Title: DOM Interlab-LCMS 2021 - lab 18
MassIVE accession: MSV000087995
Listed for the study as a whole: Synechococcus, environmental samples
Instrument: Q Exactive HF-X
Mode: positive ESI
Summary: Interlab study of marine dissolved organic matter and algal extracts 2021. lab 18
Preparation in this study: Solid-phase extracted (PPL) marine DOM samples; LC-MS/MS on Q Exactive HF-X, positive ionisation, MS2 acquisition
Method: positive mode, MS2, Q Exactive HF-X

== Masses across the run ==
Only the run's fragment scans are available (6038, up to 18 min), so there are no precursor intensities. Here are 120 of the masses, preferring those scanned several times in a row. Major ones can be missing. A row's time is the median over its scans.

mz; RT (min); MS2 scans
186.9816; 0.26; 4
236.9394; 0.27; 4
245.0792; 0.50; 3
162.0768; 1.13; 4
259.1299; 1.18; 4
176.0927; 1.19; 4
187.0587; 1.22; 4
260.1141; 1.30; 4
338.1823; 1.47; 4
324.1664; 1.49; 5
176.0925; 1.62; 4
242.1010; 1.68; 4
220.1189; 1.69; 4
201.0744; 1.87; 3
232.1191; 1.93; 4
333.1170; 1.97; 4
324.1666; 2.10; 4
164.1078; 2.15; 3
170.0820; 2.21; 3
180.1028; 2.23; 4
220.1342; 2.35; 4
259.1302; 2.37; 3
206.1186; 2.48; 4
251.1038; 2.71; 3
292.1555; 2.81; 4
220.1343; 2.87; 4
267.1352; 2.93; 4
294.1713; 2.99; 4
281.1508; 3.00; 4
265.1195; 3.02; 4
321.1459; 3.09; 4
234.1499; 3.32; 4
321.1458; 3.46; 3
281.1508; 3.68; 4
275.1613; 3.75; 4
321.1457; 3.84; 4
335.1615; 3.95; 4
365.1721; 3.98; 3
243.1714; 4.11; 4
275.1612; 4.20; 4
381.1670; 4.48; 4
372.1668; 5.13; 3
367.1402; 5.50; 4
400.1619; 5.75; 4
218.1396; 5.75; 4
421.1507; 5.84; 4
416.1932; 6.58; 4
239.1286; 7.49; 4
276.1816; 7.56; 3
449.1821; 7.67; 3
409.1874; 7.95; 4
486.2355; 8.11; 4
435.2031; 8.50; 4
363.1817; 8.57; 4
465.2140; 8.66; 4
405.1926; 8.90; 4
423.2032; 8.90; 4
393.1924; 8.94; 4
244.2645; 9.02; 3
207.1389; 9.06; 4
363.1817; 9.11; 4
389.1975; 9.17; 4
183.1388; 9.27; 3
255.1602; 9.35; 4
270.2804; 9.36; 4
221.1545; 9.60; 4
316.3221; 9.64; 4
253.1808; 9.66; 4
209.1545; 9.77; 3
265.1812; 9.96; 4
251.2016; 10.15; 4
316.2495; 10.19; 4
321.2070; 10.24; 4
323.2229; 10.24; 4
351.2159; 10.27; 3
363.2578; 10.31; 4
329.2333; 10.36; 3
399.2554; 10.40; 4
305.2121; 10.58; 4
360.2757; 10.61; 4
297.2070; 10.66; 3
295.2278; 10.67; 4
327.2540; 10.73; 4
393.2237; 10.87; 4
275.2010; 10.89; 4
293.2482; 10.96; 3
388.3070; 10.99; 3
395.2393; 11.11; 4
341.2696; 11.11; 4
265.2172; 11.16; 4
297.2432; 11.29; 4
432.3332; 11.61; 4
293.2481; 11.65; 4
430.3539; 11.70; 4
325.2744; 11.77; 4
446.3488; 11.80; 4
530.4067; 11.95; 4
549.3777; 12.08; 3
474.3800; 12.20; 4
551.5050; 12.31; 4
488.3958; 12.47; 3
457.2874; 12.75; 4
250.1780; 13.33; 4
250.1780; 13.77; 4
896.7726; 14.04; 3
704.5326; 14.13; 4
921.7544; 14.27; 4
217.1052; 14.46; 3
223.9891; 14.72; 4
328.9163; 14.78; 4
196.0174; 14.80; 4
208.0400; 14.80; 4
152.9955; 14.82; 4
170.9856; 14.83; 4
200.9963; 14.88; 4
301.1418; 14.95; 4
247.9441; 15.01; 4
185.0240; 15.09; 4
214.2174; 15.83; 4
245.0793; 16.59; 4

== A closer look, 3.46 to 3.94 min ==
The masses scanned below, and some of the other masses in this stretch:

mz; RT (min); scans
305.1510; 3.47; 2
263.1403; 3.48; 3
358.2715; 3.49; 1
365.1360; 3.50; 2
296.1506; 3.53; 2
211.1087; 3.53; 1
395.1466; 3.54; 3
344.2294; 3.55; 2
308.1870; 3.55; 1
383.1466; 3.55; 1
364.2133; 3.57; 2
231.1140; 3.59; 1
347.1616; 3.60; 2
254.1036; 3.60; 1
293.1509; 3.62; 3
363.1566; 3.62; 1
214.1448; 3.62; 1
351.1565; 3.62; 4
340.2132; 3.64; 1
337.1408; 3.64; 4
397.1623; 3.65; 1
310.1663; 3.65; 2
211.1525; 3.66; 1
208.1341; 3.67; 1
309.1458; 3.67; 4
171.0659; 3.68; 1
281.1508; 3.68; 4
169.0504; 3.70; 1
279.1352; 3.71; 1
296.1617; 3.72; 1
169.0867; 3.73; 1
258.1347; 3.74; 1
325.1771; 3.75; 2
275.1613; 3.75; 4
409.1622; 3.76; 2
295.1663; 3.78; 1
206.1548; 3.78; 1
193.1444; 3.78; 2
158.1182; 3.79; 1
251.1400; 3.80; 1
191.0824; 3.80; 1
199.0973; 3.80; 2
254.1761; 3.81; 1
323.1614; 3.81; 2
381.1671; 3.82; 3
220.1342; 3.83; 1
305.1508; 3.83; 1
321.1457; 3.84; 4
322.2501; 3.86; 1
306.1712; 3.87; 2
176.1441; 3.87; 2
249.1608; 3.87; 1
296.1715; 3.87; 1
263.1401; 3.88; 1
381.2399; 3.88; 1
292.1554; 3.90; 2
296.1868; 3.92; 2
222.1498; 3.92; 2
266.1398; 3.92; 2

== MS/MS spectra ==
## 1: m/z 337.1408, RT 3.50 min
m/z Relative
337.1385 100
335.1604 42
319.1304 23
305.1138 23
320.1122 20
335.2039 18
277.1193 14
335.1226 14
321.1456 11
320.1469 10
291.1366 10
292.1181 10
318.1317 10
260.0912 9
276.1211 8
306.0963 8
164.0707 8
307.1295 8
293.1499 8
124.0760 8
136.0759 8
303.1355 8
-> Tentative composition C16H21N2O6+. (p = 0.75).
Fragment ions:
- m/z 124.0760 C7H10NO+
- m/z 136.0759 C8H10NO+
- m/z 164.0707 C9H10NO2+
- m/z 260.0912 C14H14NO4+ loss of C2H7NO2
- m/z 277.1193 C14H17N2O4+ loss of C2H4O2
- m/z 292.1181 C15H18NO5+ loss of CH3NO
- m/z 293.1499 C15H21N2O4+ loss of CO2
- m/z 305.1138 C15H17N2O5+ loss of CH4O
- m/z 306.0963 C15H16NO6+ loss of CH5N
- m/z 307.1295 C15H19N2O5+ loss of CH2O
- m/z 319.1304 C16H19N2O5+ loss of H2O
- m/z 320.1122 C16H18NO6+ loss of NH3
- m/z 337.1385 precursor

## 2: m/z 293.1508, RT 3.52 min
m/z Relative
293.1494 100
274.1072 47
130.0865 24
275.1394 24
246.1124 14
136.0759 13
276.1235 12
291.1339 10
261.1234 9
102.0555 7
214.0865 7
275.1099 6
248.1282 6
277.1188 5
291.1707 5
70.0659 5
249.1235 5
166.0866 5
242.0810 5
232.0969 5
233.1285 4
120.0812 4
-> Ion C15H21N2O4+, likely [M+H]+ of C15H20N2O4; structure open. (p = 0.85).
Fragment ions:
- m/z 70.0659 C4H8N+
- m/z 102.0555 C4H8NO2+
- m/z 120.0812 C8H10N+
- m/z 130.0865 C6H12NO2+
- m/z 136.0759 C8H10NO+
- m/z 166.0866 C9H12NO2+
- m/z 214.0865 C13H12NO2+
- m/z 232.0969 C13H14NO3+ loss of C2H7NO
- m/z 233.1285 C13H17N2O2+ loss of C2H4O2
- m/z 246.1124 C14H16NO3+ loss of CH5NO
- m/z 248.1282 C14H18NO3+ loss of CH3NO
- m/z 249.1235 C13H17N2O3+ loss of C2H4O
- m/z 261.1234 C14H17N2O3+ loss of CH4O
- m/z 275.1394 C15H19N2O3+ loss of H2O
- m/z 276.1235 C15H18NO4+ loss of NH3
- m/z 277.1188 C14H17N2O4+ loss of CH4
- m/z 293.1494 precursor

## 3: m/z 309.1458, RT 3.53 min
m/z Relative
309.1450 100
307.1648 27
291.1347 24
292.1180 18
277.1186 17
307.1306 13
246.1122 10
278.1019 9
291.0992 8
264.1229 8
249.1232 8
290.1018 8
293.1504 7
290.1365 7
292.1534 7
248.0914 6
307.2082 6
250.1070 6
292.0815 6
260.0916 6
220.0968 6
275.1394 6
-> Tentative composition C15H21N2O5+. (p = 0.81).
Fragment ions:
- m/z 220.0968 C12H14NO3+ loss of C3H7NO2
- m/z 246.1122 C14H16NO3+ loss of CH5NO2
- m/z 248.0914 C13H14NO4+ loss of C2H7NO
- m/z 249.1232 C13H17N2O3+ loss of C2H4O2
- m/z 250.1070 C13H16NO4+ loss of C2H5NO
- m/z 260.0916 C14H14NO4+
- m/z 264.1229 C14H18NO4+ loss of CH3NO
- m/z 277.1186 C14H17N2O4+ loss of CH4O
- m/z 278.1019 C14H16NO5+ loss of CH5N
- m/z 291.1347 C15H19N2O4+ loss of H2O
- m/z 292.1180 C15H18NO5+ loss of NH3
- m/z 309.1450 precursor

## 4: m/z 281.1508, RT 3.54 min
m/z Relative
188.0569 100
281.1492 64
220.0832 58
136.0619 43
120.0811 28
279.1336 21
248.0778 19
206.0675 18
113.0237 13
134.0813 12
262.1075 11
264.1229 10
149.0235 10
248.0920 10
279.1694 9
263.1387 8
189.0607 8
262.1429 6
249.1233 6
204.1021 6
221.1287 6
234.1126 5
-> Ion formula C14H21N2O4+; adduct and structure open. This ion alone may not settle the call.

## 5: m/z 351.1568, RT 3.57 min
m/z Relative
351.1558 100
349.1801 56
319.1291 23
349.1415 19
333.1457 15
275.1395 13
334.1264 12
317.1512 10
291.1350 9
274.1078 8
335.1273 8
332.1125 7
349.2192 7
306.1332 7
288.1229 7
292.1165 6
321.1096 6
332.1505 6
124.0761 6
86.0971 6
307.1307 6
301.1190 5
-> Tentative composition C17H23N2O6+.

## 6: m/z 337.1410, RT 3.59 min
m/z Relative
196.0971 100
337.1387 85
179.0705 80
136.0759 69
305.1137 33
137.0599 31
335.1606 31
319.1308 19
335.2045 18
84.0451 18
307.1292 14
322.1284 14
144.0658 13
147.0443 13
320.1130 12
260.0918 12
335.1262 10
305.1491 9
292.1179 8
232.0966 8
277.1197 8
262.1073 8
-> Tentative composition C16H21N2O6+. (p = 0.72).
Fragment ions:
- m/z 84.0451 C4H6NO+
- m/z 136.0759 C8H10NO+
- m/z 137.0599 C8H9O2+
- m/z 144.0658 C6H10NO3+
- m/z 147.0443 C9H7O2+
- m/z 179.0705 C10H11O3+
- m/z 196.0971 C10H14NO3+
- m/z 232.0966 C13H14NO3+
- m/z 260.0918 C14H14NO4+ loss of C2H7NO2
- m/z 262.1073 C14H16NO4+ loss of C2H5NO2
- m/z 277.1197 C14H17N2O4+ loss of C2H4O2
- m/z 292.1179 C15H18NO5+ loss of CH3NO
- m/z 305.1137 C15H17N2O5+ loss of CH4O
- m/z 307.1292 C15H19N2O5+ loss of CH2O
- m/z 319.1308 C16H19N2O5+ loss of H2O
- m/z 320.1130 C16H18NO6+ loss of NH3
- m/z 337.1387 precursor

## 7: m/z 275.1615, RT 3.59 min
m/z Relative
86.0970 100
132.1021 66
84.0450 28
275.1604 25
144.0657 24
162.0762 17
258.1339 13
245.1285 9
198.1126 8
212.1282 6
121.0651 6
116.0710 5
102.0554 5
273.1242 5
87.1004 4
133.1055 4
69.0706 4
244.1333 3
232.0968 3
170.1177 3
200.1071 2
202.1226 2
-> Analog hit: gamma-Glutamylleucine | CC(C)CC(N=C(O)CCC(N)C(=O)O)C(=O)O | [M+H]+ | delta +14.0157 | +CH2. Ion C12H23N2O5+, neutral C12H22N2O5. Reads as one more CH2 (methylated form or homolog). The formula is firmer than the structure.
Fragment ions:
- m/z 84.0450 C4H6NO+
- m/z 86.0970 C5H12N+
- m/z 102.0554 C4H8NO2+
- m/z 116.0710 C5H10NO2+
- m/z 132.1021 C6H14NO2+
- m/z 144.0657 C6H10NO3+
- m/z 170.1177 C9H16NO2+
- m/z 198.1126 C10H16NO3+ loss of C2H7NO2
- m/z 212.1282 C11H18NO3+ loss of CH5NO2
- m/z 258.1339 C12H20NO5+ loss of NH3
- m/z 275.1604 precursor

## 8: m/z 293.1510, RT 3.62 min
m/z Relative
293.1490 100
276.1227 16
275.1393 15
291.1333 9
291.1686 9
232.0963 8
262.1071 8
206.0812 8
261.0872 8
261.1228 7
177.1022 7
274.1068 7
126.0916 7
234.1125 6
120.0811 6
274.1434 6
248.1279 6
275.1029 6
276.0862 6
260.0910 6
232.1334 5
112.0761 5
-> Ion C15H21N2O4+, likely [M+H]+ of C15H20N2O4; structure open. (p = 0.74).
Fragment ions:
- m/z 112.0761 C6H10NO+
- m/z 120.0811 C8H10N+
- m/z 126.0916 C7H12NO+
- m/z 177.1022 C10H13N2O+
- m/z 206.0812 C11H12NO3+ loss of C4H9NO
- m/z 232.0963 C13H14NO3+ loss of C2H7NO
- m/z 232.1334 C14H18NO2+ loss of CH3NO2
- m/z 234.1125 C13H16NO3+ loss of C2H5NO
- m/z 248.1279 C14H18NO3+ loss of CH3NO
- m/z 261.1228 C14H17N2O3+ loss of CH4O
- m/z 262.1071 C14H16NO4+ loss of CH5N
- m/z 275.1393 C15H19N2O3+ loss of H2O
- m/z 276.1227 C15H18NO4+ loss of NH3
- m/z 293.1490 precursor

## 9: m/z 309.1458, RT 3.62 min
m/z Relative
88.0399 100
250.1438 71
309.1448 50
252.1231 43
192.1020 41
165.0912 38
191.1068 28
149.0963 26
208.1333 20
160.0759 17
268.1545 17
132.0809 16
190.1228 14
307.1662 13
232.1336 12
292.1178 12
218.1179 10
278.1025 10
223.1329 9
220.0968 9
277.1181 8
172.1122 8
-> Ion formula C15H21N2O5+; adduct and structure open. (p = 0.99).
Fragment ions:
- m/z 88.0399 C3H6NO2+
- m/z 132.0809 C9H10N+
- m/z 149.0963 C10H13O+
- m/z 160.0759 C10H10NO+
- m/z 165.0912 C10H13O2+
- m/z 172.1122 C12H14N+
- m/z 190.1228 C12H16NO+
- m/z 191.1068 C12H15O2+
- m/z 192.1020 C11H14NO2+
- m/z 208.1333 C12H18NO2+
- m/z 218.1179 C13H16NO2+ loss of C2H5NO3
- m/z 220.0968 C12H14NO3+ loss of C3H7NO2
- m/z 223.1329 C13H19O3+ loss of C2H2N2O2
- m/z 232.1336 C14H18NO2+ loss of CH3NO3
- m/z 250.1438 C14H20NO3+ loss of CHNO2
- m/z 252.1231 C13H18NO4+ loss of C2H3NO
- m/z 277.1181 C14H17N2O4+ loss of CH4O
- m/z 278.1025 C14H16NO5+ loss of CH5N
- m/z 292.1178 C15H18NO5+ loss of NH3
- m/z 309.1448 precursor

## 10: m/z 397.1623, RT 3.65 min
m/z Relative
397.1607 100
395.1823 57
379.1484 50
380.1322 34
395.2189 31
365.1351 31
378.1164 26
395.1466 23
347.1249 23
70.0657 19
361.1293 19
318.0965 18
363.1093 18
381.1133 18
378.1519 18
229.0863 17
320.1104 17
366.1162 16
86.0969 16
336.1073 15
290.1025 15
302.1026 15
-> Mass differences fit CH4O to 365.1351. Low-mass fragments fit 86.0969 C5H12N+, 70.0657 C4H8N+. Often a marker: 86.0969 (leucine or isoleucine immonium), 70.0657 (proline immonium); isomers are possible.

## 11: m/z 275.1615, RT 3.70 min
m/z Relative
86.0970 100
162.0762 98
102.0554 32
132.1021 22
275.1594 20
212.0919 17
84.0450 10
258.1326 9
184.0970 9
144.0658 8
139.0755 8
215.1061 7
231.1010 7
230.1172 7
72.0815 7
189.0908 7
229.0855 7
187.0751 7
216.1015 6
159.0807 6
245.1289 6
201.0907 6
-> Ion C12H23N2O5+, likely [M+H]+ of C12H22N2O5; structure open. (p = 0.77).
Fragment ions:
- m/z 72.0815 C4H10N+
- m/z 84.0450 C4H6NO+
- m/z 86.0970 C5H12N+
- m/z 102.0554 C4H8NO2+
- m/z 132.1021 C6H14NO2+
- m/z 139.0755 C8H11O2+
- m/z 144.0658 C6H10NO3+
- m/z 159.0807 C11H11O+
- m/z 162.0762 C6H12NO4+
- m/z 184.0970 C9H14NO3+ loss of C3H9NO2
- m/z 212.0919 C10H14NO4+
- m/z 258.1326 C12H20NO5+ loss of NH3
- m/z 275.1594 precursor

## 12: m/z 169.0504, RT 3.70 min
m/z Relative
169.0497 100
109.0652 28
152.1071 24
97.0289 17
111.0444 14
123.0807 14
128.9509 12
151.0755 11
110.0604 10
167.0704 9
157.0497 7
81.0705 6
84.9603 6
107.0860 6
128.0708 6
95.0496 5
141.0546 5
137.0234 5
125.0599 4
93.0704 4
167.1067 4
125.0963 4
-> Ion formula C8H9O4+; adduct and structure open.

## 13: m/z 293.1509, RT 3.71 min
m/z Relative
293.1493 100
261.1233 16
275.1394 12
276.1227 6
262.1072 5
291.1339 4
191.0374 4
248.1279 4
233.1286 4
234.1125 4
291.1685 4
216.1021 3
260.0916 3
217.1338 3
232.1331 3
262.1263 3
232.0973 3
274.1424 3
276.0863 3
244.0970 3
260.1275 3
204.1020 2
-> Ion formula C15H21N2O4+; adduct and structure open. (p = 0.99).
Fragment ions:
- m/z 204.1020 C12H14NO2+ loss of C3H7NO2
- m/z 216.1021 C13H14NO2+ loss of C2H7NO2
- m/z 217.1338 C13H17N2O+ loss of C2H4O3
- m/z 232.0973 C13H14NO3+ loss of C2H7NO
- m/z 232.1331 C14H18NO2+ loss of CH3NO2
- m/z 233.1286 C13H17N2O2+ loss of C2H4O2
- m/z 234.1125 C13H16NO3+ loss of C2H5NO
- m/z 244.0970 C14H14NO3+
- m/z 248.1279 C14H18NO3+ loss of CH3NO
- m/z 261.1233 C14H17N2O3+ loss of CH4O
- m/z 262.1072 C14H16NO4+ loss of CH5N
- m/z 275.1394 C15H19N2O3+ loss of H2O
- m/z 276.1227 C15H18NO4+ loss of NH3
- m/z 293.1493 precursor

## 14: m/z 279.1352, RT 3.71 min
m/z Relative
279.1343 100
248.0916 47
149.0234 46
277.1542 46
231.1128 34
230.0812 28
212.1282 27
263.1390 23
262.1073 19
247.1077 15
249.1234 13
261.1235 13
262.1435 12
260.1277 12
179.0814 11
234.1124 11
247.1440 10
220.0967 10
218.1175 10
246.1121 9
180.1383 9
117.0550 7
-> Ion formula C14H19N2O4+; adduct and structure open. (p = 0.97).
Fragment ions:
- m/z 117.0550 C5H9O3+
- m/z 149.0234 C8H5O3+
- m/z 179.0814 C9H11N2O2+
- m/z 180.1383 C11H18NO+ loss of C3HNO3
- m/z 212.1282 C11H18NO3+ loss of C3HNO
- m/z 218.1175 C13H16NO2+ loss of CH3NO2
- m/z 220.0967 C12H14NO3+ loss of C2H5NO
- m/z 230.0812 C13H12NO3+
- m/z 231.1128 C13H15N2O2+ loss of CH4O2
- m/z 234.1124 C13H16NO3+ loss of CH3NO
- m/z 247.1077 C13H15N2O3+ loss of CH4O
- m/z 248.0916 C13H14NO4+ loss of CH5N
- m/z 249.1234 C13H17N2O3+ loss of CH2O
- m/z 261.1235 C14H17N2O3+ loss of H2O
- m/z 262.1073 C14H16NO4+ loss of NH3
- m/z 279.1343 precursor

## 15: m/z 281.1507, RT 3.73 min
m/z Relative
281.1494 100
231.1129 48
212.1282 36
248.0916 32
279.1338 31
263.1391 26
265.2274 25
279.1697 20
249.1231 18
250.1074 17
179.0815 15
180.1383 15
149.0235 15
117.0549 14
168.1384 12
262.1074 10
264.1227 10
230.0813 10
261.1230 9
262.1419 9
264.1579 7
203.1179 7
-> Tentative composition C14H21N2O4+. This ion alone may not settle the call. (p = 0.73).
Fragment ions:
- m/z 117.0549 C5H9O3+
- m/z 149.0235 C8H5O3+
- m/z 168.1384 C10H18NO+
- m/z 179.0815 C9H11N2O2+
- m/z 180.1383 C11H18NO+
- m/z 203.1179 C12H15N2O+ loss of C2H6O3
- m/z 212.1282 C11H18NO3+ loss of C3H3NO
- m/z 231.1129 C13H15N2O2+
- m/z 249.1231 C13H17N2O3+ loss of CH4O
- m/z 250.1074 C13H16NO4+ loss of CH5N
- m/z 263.1391 C14H19N2O3+ loss of H2O
- m/z 264.1227 C14H18NO4+ loss of NH3
- m/z 281.1494 precursor

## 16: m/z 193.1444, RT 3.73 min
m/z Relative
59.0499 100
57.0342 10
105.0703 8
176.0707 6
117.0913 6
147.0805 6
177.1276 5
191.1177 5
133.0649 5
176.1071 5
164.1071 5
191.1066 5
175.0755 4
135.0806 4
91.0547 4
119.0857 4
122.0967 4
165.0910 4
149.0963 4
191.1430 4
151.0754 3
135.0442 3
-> Ion C9H21O4+, likely [M+H]+ of C9H20O4; structure open. (p = 0.99).
Fragment ions:
- m/z 57.0342 C3H5O+
- m/z 59.0499 C3H7O+
- m/z 105.0703 C8H9+
- m/z 117.0913 C6H13O2+ loss of C3H8O2

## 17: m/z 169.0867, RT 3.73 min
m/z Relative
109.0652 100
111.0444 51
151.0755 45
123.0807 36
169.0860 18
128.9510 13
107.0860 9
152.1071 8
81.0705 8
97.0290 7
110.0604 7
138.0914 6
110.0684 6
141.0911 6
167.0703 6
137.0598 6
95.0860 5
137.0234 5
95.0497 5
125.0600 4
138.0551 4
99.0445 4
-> Ion formula C9H13O3+; adduct and structure open. (p = 1.00).
Fragment ions:
- m/z 81.0705 C6H9+ loss of C3H4O3
- m/z 95.0497 C6H7O+ loss of C3H6O2
- m/z 95.0860 C7H11+ loss of C2H2O3
- m/z 97.0290 C5H5O2+ loss of C4H8O
- m/z 107.0860 C8H11+ loss of CH2O3
- m/z 109.0652 C7H9O+ loss of C2H4O2
- m/z 111.0444 C6H7O2+ loss of C3H6O
- m/z 123.0807 C8H11O+ loss of CH2O2
- m/z 125.0600 C7H9O2+ loss of C2H4O
- m/z 137.0598 C8H9O2+ loss of CH4O
- m/z 141.0911 C8H13O2+ loss of CO
- m/z 151.0755 C9H11O2+ loss of H2O
- m/z 169.0860 precursor

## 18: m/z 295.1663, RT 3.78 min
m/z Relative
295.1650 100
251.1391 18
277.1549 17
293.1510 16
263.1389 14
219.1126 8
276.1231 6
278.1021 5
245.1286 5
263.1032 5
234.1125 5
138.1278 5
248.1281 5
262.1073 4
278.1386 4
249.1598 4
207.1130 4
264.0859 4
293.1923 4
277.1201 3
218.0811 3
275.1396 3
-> Ion formula C15H23N2O4+; adduct and structure open. (p = 1.00).
Fragment ions:
- m/z 138.1278 C9H16N+
- m/z 207.1130 C11H15N2O2+ loss of C4H8O2
- m/z 218.0811 C12H12NO3+
- m/z 219.1126 C12H15N2O2+ loss of C3H8O2
- m/z 234.1125 C13H16NO3+ loss of C2H7NO
- m/z 245.1286 C14H17N2O2+
- m/z 248.1281 C14H18NO3+ loss of CH5NO
- m/z 249.1598 C14H21N2O2+ loss of CH2O2
- m/z 251.1391 C13H19N2O3+ loss of C2H4O
- m/z 263.1389 C14H19N2O3+ loss of CH4O
- m/z 277.1549 C15H21N2O3+ loss of H2O
- m/z 278.1386 C15H20NO4+ loss of NH3
- m/z 295.1650 precursor

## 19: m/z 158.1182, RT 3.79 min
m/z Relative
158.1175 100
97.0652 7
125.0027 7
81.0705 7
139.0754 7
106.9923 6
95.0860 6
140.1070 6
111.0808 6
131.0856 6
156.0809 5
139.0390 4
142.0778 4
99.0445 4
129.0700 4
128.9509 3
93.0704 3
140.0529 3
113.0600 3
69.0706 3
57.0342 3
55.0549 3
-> Ion formula C8H16NO2+; adduct and structure open. (p = 0.99).
Fragment ions:
- m/z 55.0549 C4H7+
- m/z 57.0342 C3H5O+
- m/z 69.0706 C5H9+ loss of C3H7NO2
- m/z 81.0705 C6H9+ loss of C2H7NO2
- m/z 93.0704 C7H9+
- m/z 95.0860 C7H11+ loss of CH5NO2
- m/z 97.0652 C6H9O+ loss of C2H7NO
- m/z 99.0445 C5H7O2+ loss of C3H9N
- m/z 111.0808 C7H11O+ loss of CH5NO
- m/z 113.0600 C6H9O2+ loss of C2H7N
- m/z 158.1175 precursor

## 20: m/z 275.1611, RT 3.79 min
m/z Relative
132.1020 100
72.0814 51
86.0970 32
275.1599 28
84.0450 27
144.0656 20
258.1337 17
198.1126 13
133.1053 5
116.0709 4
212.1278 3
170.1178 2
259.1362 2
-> Level 3: related to the [M+H]+ ion of gamma-Glutamylleucine, CC(C)CC(N=C(O)CCC(N)C(=O)O)C(=O)O, with +CH2 (+14.0157 Da). So [M+H]+ of C12H22N2O5. Likely change: one more CH2 (methylated form or homolog). The link is tentative.
Fragment ions:
- m/z 84.0450 C4H6NO+
- m/z 86.0970 C5H12N+
- m/z 116.0709 C5H10NO2+
- m/z 132.1020 C6H14NO2+
- m/z 144.0656 C6H10NO3+
- m/z 170.1178 C9H16NO2+
- m/z 198.1126 C10H16NO3+ loss of C2H7NO2
- m/z 212.1278 C11H18NO3+ loss of CH5NO2
- m/z 258.1337 C12H20NO5+ loss of NH3
- m/z 275.1599 precursor

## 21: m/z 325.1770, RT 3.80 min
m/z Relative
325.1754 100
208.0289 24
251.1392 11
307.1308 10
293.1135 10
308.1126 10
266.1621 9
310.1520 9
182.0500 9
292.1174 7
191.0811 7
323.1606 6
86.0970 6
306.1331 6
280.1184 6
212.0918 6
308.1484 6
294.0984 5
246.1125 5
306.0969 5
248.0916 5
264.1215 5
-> Probably not a sample metabolite as such: calcium adduct ion, CaC13H30N2O3Na+. (p = 0.65)

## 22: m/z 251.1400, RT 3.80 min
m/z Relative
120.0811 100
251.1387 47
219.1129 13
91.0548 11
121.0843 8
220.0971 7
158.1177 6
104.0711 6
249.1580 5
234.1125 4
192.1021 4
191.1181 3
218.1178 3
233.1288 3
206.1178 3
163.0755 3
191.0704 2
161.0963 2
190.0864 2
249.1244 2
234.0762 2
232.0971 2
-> Ion formula C13H19N2O3+; adduct and structure open. (p = 1.00).
Fragment ions:
- m/z 91.0548 C7H7+
- m/z 104.0711 C4H10NO2+
- m/z 120.0811 C8H10N+
- m/z 158.1177 C8H16NO2+ loss of C5H3NO
- m/z 219.1129 C12H15N2O2+ loss of CH4O
- m/z 220.0971 C12H14NO3+ loss of CH5N
- m/z 251.1387 precursor

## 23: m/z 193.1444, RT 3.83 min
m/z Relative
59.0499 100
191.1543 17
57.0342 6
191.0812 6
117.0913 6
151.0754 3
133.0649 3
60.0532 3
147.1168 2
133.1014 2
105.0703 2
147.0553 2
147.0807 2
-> Ion C9H21O4+, likely [M+H]+ of C9H20O4; structure open. (p = 0.92). Class: Organooxygen compounds. This scan alone may not settle the call.
Fragment ions:
- m/z 57.0342 C3H5O+
- m/z 59.0499 C3H7O+
- m/z 117.0913 C6H13O2+ loss of C3H8O2

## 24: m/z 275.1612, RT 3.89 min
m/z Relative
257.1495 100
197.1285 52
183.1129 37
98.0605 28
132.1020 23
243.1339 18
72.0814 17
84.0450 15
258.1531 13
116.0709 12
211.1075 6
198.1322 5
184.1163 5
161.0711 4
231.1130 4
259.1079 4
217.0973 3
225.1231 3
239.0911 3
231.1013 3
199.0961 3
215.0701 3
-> Ion C12H23N2O5+, likely [M+H]+ of C12H22N2O5; structure open. (p = 0.98).
Fragment ions:
- m/z 72.0814 C4H10N+
- m/z 84.0450 C4H6NO+
- m/z 98.0605 C5H8NO+
- m/z 116.0709 C5H10NO2+
- m/z 132.1020 C6H14NO2+
- m/z 161.0711 C9H9N2O+
- m/z 183.1129 C9H15N2O2+ loss of C3H8O3
- m/z 197.1285 C10H17N2O2+ loss of C2H6O3
- m/z 211.1075 C10H15N2O3+
- m/z 243.1339 C11H19N2O4+ loss of CH4O
- m/z 257.1495 C12H21N2O4+ loss of H2O

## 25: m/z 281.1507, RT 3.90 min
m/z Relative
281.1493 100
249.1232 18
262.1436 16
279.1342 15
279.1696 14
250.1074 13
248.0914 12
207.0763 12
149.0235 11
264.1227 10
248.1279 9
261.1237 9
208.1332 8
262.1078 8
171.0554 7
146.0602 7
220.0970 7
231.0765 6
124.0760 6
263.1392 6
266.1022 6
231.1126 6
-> Ion formula C14H21N2O4+; adduct and structure open. (p = 0.95).
Fragment ions:
- m/z 124.0760 C7H10NO+
- m/z 146.0602 C9H8NO+
- m/z 149.0235 C8H5O3+
- m/z 207.0763 C10H11N2O3+ loss of C4H10O
- m/z 208.1332 C12H18NO2+ loss of C2H3NO2
- m/z 220.0970 C12H14NO3+ loss of C2H7NO
- m/z 231.1126 C13H15N2O2+
- m/z 249.1232 C13H17N2O3+ loss of CH4O
- m/z 250.1074 C13H16NO4+ loss of CH5N
- m/z 263.1392 C14H19N2O3+ loss of H2O
- m/z 264.1227 C14H18NO4+ loss of NH3
- m/z 281.1493 precursor

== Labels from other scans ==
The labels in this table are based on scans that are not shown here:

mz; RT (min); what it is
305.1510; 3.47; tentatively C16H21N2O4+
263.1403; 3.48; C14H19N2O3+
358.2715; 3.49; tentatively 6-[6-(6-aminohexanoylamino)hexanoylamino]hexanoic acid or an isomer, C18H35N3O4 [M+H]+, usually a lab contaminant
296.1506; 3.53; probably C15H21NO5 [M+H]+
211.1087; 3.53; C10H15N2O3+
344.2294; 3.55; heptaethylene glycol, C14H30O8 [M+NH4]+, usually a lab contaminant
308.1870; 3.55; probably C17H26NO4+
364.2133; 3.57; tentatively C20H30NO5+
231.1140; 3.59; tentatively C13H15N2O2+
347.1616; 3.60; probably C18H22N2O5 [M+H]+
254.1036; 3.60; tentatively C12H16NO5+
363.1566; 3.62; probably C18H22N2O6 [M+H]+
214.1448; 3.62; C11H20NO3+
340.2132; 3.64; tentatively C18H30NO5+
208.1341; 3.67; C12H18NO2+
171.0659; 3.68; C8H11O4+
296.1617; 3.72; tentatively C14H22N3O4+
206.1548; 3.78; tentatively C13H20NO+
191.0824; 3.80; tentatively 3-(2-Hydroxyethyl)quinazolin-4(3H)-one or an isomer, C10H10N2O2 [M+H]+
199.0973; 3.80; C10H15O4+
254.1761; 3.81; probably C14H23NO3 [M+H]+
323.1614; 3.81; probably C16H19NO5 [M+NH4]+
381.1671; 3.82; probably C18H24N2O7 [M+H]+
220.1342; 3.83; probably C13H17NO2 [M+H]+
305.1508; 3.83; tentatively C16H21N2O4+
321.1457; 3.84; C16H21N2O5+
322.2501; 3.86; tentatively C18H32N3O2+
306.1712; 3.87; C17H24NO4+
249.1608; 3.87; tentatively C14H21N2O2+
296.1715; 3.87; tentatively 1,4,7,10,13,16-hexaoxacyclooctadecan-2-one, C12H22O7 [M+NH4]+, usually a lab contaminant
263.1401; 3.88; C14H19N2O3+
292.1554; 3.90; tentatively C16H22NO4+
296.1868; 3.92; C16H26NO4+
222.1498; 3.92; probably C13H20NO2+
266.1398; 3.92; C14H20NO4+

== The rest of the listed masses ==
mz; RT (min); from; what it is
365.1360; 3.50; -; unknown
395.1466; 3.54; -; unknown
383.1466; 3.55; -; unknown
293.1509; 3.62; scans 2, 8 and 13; probably C15H20N2O4 [M+H]+
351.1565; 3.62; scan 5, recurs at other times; tentatively C17H23N2O6+ (perhaps background, or a peak's tail)
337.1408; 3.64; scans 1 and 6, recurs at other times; tentatively C16H21N2O6+ (perhaps background, or a peak's tail)
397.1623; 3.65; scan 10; unknown
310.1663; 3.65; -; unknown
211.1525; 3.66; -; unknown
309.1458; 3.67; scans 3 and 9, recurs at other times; tentatively C15H21N2O5+ (perhaps background, or a peak's tail)
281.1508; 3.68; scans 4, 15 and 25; probably C14H21N2O4+
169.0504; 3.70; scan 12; probably C8H9O4+
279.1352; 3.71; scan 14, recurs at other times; C14H19N2O4+ (perhaps background, or a peak's tail)
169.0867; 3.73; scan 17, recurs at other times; C9H13O3+ (perhaps background, or a peak's tail)
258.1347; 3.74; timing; probably [M+H-NH3]+ of the molecule that gives 275.1613 (C12H22N2O5)
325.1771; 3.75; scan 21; probably a calcium adduct ion
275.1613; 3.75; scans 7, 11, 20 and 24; probably C12H22N2O5 [M+H]+
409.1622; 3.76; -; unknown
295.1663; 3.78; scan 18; C15H23N2O4+
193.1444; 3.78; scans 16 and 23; probably C9H20O4 [M+H]+
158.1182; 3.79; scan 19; C8H16NO2+
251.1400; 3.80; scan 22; C13H19N2O3+
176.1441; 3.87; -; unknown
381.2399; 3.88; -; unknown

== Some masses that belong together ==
- At 3.75 min, 2 masses probably come from one molecule, C12H22N2O5: 275.1613 [M+H]+ and 258.1347 [M+H-NH3]+.